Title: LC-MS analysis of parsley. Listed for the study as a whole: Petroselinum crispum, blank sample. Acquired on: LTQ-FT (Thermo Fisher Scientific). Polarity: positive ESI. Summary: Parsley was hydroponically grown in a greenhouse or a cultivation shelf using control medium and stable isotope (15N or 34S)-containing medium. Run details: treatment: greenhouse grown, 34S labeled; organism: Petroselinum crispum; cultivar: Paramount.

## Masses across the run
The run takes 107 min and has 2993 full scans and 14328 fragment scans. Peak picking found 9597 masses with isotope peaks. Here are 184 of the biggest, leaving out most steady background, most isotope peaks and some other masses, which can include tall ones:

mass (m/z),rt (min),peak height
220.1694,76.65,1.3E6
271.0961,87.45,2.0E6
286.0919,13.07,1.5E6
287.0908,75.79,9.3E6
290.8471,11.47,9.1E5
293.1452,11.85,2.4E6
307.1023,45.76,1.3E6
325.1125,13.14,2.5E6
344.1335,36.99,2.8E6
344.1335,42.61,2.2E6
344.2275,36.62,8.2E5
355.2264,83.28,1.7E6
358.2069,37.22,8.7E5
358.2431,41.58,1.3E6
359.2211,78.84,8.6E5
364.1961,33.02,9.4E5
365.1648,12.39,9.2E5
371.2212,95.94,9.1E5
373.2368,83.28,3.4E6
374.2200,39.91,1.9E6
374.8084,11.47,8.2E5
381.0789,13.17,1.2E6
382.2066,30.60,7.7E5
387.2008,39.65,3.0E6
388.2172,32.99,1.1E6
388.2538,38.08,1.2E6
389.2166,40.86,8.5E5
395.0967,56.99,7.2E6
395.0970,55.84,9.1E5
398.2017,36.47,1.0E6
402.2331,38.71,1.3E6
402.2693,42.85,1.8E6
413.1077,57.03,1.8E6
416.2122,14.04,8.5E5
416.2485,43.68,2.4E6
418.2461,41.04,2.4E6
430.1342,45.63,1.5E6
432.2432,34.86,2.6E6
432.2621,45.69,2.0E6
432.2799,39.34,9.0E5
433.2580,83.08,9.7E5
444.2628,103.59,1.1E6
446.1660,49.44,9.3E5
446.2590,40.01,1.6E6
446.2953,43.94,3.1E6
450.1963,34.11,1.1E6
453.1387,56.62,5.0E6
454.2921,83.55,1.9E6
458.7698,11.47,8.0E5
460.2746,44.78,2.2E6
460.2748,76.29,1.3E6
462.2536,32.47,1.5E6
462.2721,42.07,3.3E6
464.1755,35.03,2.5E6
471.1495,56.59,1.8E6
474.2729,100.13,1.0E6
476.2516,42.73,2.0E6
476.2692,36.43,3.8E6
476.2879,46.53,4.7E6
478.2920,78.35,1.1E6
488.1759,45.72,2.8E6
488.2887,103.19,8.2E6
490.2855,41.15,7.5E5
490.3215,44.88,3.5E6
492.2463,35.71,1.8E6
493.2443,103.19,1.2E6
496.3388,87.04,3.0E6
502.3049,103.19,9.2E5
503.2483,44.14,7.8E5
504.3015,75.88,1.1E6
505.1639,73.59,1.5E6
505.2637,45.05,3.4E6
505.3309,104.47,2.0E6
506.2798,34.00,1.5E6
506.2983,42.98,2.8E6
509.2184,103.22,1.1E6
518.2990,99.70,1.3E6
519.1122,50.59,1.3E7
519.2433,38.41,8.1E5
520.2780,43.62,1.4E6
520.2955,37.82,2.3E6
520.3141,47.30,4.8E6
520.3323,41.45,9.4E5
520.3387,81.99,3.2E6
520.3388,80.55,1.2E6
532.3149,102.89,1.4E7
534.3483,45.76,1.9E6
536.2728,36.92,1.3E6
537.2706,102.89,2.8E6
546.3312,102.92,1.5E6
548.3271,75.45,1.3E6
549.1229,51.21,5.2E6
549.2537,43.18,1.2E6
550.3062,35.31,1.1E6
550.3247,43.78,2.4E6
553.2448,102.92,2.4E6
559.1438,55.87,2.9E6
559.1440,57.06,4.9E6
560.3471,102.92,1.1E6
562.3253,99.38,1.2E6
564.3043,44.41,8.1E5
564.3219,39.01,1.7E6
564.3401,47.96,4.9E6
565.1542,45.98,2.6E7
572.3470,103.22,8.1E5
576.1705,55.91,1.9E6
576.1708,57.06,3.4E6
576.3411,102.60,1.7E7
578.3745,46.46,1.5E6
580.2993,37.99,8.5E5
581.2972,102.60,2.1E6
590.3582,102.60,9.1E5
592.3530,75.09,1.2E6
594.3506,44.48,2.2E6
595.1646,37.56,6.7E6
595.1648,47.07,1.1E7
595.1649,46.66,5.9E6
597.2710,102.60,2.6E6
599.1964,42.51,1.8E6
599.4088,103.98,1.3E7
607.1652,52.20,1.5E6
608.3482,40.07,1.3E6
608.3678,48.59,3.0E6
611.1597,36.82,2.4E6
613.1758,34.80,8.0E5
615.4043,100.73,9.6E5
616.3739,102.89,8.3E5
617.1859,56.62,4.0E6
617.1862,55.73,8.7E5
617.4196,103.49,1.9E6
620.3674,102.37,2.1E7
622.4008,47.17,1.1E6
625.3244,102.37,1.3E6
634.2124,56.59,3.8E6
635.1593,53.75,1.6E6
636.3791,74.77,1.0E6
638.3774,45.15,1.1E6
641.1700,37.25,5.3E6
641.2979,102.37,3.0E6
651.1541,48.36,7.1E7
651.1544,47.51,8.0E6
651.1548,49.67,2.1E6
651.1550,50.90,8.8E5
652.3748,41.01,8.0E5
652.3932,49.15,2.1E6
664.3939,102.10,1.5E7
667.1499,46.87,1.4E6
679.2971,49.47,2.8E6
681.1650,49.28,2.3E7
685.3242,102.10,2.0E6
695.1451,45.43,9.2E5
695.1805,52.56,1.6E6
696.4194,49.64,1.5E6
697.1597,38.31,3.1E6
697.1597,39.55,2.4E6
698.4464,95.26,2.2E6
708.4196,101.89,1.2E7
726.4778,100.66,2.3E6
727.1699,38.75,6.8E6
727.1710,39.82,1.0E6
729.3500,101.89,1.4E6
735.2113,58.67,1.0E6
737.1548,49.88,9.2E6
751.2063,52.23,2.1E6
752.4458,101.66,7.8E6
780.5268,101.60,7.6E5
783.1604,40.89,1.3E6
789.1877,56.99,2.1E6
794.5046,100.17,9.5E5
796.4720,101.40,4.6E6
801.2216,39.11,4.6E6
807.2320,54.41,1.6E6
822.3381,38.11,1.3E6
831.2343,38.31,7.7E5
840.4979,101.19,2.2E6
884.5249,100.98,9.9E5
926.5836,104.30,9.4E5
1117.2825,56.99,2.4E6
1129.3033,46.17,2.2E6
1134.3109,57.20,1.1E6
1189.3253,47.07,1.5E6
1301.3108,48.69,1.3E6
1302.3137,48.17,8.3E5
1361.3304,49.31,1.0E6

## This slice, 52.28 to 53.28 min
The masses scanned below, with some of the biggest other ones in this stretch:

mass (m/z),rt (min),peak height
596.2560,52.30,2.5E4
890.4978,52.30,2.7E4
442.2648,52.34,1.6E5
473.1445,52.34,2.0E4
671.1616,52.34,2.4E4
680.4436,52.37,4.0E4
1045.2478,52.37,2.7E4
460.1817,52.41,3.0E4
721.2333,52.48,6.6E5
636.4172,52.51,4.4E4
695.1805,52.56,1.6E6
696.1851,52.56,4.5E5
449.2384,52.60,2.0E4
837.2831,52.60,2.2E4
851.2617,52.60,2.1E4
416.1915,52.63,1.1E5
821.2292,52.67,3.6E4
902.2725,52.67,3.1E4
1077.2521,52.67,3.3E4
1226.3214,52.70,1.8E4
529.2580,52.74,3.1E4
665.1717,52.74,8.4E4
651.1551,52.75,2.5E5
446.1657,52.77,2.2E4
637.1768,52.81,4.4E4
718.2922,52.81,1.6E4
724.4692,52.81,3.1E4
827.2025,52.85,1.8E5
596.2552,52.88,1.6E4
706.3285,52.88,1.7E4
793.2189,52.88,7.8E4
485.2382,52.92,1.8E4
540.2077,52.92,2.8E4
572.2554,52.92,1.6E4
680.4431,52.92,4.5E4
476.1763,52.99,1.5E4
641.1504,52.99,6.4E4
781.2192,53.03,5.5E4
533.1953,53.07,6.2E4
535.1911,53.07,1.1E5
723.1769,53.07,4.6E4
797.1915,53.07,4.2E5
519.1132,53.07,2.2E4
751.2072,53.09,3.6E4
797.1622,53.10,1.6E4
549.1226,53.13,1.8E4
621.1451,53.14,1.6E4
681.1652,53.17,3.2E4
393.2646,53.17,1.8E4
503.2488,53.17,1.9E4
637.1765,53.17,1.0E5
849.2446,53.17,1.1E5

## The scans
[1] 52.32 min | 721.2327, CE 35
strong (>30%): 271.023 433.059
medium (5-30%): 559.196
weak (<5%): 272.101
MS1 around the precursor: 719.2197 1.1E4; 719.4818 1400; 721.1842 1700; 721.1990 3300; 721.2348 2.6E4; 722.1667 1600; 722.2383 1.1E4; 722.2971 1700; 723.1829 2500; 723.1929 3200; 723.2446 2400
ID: Tentative formulas, best first: C32H42NaO17+ 0.30.

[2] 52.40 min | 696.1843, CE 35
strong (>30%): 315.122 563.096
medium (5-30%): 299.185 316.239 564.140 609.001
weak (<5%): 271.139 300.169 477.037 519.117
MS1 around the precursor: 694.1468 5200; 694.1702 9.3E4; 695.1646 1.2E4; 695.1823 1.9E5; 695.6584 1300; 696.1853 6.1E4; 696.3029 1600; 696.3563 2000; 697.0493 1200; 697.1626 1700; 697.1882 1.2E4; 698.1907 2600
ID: The ion is C31H35O18+. The selected precursor is its M+1 isotope peak. (p = 0.90)

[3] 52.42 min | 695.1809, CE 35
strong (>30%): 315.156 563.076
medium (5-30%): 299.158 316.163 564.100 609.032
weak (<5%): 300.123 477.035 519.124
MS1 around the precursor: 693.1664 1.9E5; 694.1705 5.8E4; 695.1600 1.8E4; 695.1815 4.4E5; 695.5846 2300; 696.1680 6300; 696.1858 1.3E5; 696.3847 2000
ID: The ion is C31H35O18+. A better scan would help confirm this.

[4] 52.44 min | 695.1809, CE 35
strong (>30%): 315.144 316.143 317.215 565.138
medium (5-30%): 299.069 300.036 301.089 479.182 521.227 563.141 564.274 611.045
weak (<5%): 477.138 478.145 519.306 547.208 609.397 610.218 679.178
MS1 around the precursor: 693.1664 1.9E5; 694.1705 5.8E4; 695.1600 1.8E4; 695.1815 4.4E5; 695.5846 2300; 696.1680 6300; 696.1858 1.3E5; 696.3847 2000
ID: The ion is C31H35O18+. A better scan would help confirm this.

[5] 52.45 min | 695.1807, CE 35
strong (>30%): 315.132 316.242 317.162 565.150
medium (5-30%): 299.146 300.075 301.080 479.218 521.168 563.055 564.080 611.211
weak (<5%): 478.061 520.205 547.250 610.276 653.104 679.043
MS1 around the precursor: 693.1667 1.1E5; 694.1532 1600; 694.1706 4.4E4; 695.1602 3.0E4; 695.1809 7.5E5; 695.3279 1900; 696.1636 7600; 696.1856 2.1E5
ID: The ion is C31H35O18+. A better scan would help confirm this.

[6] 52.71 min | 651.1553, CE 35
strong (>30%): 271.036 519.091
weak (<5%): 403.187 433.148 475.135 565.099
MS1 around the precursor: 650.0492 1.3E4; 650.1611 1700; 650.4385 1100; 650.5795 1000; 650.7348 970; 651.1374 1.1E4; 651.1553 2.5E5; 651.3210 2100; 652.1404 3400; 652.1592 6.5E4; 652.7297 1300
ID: The ion is C29H31O17+. A better scan would help confirm this.

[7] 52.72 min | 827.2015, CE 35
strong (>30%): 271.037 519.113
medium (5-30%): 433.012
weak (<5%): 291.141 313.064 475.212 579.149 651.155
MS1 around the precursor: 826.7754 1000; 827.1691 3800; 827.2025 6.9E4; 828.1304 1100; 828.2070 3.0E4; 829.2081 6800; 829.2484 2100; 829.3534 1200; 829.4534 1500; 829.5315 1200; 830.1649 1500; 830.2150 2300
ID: C39H39O20+; most likely C39H38O20 as [M+H]+. No structure assigned. A better scan would help confirm this. (p = 0.79).
Fragment ions:
519.113 C24H23O13+
579.149 C30H27O12+

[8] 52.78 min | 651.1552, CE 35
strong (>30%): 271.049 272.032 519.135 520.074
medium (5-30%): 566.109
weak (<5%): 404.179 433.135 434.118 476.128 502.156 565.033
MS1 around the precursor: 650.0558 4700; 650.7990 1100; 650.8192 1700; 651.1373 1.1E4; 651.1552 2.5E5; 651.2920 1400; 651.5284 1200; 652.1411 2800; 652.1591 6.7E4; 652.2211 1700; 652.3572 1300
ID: The ion is C29H31O17+. A better scan would help confirm this.

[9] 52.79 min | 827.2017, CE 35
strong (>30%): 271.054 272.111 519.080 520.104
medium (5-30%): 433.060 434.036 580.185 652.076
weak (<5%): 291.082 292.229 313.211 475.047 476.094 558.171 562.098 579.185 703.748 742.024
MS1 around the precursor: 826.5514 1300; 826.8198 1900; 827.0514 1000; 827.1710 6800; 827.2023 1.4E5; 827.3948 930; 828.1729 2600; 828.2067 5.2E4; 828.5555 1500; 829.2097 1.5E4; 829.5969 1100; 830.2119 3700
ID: C39H39O20+; most likely C39H38O20 as [M+H]+. No structure assigned. A better scan would help confirm this. (p = 0.77).
Fragment ions:
433.060 C16H17O14+
520.104 C20H24O16+•

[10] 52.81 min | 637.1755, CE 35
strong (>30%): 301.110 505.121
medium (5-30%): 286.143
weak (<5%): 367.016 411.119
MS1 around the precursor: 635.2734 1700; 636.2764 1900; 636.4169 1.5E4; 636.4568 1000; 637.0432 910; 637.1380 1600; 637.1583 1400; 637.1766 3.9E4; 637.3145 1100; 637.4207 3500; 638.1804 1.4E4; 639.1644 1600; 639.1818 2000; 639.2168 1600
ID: Best ion formula, uncertain: C29H33O16+. A better scan would help confirm this.

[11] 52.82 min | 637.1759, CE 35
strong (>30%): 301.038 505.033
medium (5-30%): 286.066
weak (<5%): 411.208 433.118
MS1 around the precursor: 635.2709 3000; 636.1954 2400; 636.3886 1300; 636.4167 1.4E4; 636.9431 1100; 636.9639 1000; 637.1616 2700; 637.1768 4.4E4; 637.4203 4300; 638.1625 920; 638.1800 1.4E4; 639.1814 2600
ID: The ion is C29H33O16+. A better scan would help confirm this.

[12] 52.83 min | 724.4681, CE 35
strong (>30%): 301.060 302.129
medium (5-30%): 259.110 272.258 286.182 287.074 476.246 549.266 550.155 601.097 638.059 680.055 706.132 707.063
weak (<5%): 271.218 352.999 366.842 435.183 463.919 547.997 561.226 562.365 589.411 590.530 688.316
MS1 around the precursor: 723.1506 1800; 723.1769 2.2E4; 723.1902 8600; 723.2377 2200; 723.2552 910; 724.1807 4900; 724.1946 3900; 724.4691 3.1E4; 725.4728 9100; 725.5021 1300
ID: Tentative formulas, best first: C45H62N3O5+ 0.10.

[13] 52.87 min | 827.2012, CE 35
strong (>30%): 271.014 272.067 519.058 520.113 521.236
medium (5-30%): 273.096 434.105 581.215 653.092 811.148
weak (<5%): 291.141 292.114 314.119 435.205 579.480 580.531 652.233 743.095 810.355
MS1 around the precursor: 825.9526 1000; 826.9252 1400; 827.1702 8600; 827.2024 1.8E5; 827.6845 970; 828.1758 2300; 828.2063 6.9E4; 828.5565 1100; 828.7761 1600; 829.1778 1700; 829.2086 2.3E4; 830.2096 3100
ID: The ion is C39H39O20+. A better scan would help confirm this.

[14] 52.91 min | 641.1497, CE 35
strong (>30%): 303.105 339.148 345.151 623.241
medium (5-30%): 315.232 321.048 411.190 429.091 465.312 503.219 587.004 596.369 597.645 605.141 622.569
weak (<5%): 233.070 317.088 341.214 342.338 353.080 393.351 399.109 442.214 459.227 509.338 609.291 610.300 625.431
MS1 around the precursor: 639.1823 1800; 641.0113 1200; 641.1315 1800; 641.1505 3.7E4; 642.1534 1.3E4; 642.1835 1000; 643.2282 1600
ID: Tentative formulas, best first: C23H35N2O15P2+ 0.09.

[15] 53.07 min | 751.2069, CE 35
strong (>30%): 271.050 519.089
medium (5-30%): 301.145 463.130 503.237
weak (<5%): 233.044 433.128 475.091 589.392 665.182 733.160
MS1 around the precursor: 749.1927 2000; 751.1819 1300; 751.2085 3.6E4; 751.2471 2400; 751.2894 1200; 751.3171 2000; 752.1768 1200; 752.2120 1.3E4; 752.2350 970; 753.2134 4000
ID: Tentative formulas, best first: C28H40N4O18P+ 0.11.

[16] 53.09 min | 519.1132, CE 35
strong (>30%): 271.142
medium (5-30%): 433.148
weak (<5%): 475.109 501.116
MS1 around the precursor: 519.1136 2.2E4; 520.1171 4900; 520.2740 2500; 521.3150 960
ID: Unassigned.

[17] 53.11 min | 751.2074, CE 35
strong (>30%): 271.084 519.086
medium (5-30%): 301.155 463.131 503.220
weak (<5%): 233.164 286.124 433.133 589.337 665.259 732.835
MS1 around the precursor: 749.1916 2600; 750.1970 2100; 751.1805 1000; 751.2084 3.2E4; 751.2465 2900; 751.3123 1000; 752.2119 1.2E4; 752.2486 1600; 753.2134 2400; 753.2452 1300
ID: Tentative formulas, best first: C28H40N4O18P+ 0.13; C26H45N2O19P2+ 0.11.

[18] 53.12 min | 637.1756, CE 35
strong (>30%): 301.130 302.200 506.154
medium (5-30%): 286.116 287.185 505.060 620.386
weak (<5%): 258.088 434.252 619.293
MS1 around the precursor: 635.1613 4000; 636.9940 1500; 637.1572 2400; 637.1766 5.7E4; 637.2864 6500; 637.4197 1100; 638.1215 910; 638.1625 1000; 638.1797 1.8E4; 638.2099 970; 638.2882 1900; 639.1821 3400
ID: Best ion formula, uncertain: C29H33O16+. A better scan would help confirm this.

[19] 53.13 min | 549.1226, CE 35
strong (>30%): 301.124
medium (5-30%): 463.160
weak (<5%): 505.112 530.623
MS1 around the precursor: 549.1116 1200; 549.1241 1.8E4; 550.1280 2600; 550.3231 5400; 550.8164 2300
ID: Best ion formula, uncertain: C25H25O14+. A better scan would help confirm this. (p = 0.88).
Fragment ions:
301.124 C21H17O2+
Structure candidates, most likely first:
0.07 Chrysoeriol 7-O-(6''-malonyl-glucoside), COc1cc(-c2cc(=O)c3c(O)cc(OC4OC(COC(=O)CC(=O)O)C(O)C(O)C4O)cc3o2)ccc1O as [M+H]+
0.07 Peonidin 3-(6''-malonyl-glucoside), COc1cc(-c2[o+]c3cc(O)cc(O)c3cc2OC2OC(COC(=O)CC(=O)O)C(O)C(O)C2O)ccc1O as [M]+
0.06 COc1c(OC2OC(COC(=O)CC(=O)O)C(O)C(O)C2O)cc2oc(-c3ccc(O)cc3)cc(=O)c2c1O as [M+H]+
0.04 Luteolin 4'-methyl ether 7-(6''-malonylglucoside), COc1ccc(-c2cc(=O)c3c(O)cc(OC4OC(COC(=O)CC(=O)O)C(O)C(O)C4O)cc3o2)cc1O as [M+H]+
0.04 COc1c(OC2OC(COC(=O)CC(=O)O)C(O)C(O)C2O)cc2occ(-c3ccc(O)cc3)c(=O)c2c1O as [M+H]+
0.72 none of these

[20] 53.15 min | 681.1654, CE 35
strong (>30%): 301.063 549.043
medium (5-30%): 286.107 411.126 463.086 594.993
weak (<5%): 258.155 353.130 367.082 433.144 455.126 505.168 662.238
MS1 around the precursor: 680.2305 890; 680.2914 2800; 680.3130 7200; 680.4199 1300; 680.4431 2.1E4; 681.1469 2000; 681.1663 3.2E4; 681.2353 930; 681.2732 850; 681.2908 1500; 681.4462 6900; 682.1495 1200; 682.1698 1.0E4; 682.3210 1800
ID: C30H33O18+; most likely C30H32O18 as [M+H]+. No structure assigned. A better scan would help confirm this. (p = 0.70) The spectrum may be mixed.
Fragment ions:
463.086 C21H19O12+
Structure candidates for C30H32O18 [M+H]+, most likely first:
0.10 Chrysoeriol 7-O-(6''-malonyl-apiosyl-glucoside), COc1cc(-c2cc(=O)c3c(O)cc(OC4OC(COC(=O)CC(=O)O)C(O)C(O)C4OC4OCC(O)(CO)C4O)cc3o2)ccc1O
0.90 none of these

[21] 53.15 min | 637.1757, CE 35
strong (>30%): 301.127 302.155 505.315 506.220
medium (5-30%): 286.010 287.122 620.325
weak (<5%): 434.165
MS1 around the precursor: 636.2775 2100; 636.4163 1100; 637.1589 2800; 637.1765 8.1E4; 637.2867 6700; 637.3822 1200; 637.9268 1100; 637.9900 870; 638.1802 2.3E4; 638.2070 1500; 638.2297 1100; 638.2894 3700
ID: Best ion formula, uncertain: C29H33O16+. A better scan would help confirm this. Some main peaks are unassigned, so the spectrum may be mixed.

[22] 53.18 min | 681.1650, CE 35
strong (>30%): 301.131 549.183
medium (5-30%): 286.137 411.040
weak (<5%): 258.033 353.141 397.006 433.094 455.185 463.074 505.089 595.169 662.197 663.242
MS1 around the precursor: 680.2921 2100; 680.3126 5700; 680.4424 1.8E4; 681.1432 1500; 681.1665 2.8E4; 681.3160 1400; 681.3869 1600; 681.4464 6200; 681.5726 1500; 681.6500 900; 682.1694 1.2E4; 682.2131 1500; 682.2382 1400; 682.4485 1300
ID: Best ion formula, uncertain: C30H33O18+. A better scan would help confirm this. Some main peaks are unassigned, so the spectrum may be mixed. The spectrum may be mixed.

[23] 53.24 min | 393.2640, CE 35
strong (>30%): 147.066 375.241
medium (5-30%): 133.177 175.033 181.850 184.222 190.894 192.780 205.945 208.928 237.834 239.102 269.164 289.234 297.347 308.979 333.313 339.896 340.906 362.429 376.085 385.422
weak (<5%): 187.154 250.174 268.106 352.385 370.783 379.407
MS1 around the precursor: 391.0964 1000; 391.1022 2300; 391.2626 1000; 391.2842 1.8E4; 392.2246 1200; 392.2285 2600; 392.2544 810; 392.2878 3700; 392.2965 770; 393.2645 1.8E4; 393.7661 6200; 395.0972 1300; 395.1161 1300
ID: Best ion formula, uncertain: C23H37O5+. Some main peaks are unassigned, so the spectrum may be mixed.

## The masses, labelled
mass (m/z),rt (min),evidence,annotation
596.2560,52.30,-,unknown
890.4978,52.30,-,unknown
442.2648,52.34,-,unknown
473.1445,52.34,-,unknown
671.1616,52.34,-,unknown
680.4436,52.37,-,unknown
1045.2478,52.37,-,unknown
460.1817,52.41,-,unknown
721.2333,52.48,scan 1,unknown
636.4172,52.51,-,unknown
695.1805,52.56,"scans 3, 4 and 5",probably C31H35O18+
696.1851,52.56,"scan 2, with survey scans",probably an isotope peak of 695.1805
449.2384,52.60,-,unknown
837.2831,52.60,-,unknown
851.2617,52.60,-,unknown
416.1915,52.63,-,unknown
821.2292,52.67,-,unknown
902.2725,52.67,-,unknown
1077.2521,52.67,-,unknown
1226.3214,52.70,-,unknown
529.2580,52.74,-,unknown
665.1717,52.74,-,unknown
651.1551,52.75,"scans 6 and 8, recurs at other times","probably C29H31O17+ (perhaps background, or a peak's tail)"
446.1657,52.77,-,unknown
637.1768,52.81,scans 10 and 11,tentatively C29H33O16+
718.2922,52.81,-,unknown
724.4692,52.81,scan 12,unknown
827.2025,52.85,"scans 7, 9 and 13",probably C39H38O20 [M+H]+
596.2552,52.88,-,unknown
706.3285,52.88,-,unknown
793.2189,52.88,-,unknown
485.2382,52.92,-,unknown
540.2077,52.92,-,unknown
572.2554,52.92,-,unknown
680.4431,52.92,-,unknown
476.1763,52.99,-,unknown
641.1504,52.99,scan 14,unknown
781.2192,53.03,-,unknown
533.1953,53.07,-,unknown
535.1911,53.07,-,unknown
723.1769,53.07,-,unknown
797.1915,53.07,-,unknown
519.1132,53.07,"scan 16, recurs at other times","unknown (perhaps background, or a peak's tail)"
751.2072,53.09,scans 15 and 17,unknown
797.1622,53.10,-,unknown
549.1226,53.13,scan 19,tentatively C25H25O14+
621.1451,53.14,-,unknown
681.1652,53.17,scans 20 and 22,probably C30H32O18 [M+H]+ (the spectrum may be mixed)
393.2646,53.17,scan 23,tentatively C23H37O5+ (the spectrum may be mixed)
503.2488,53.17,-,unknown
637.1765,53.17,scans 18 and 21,tentatively C29H33O16+
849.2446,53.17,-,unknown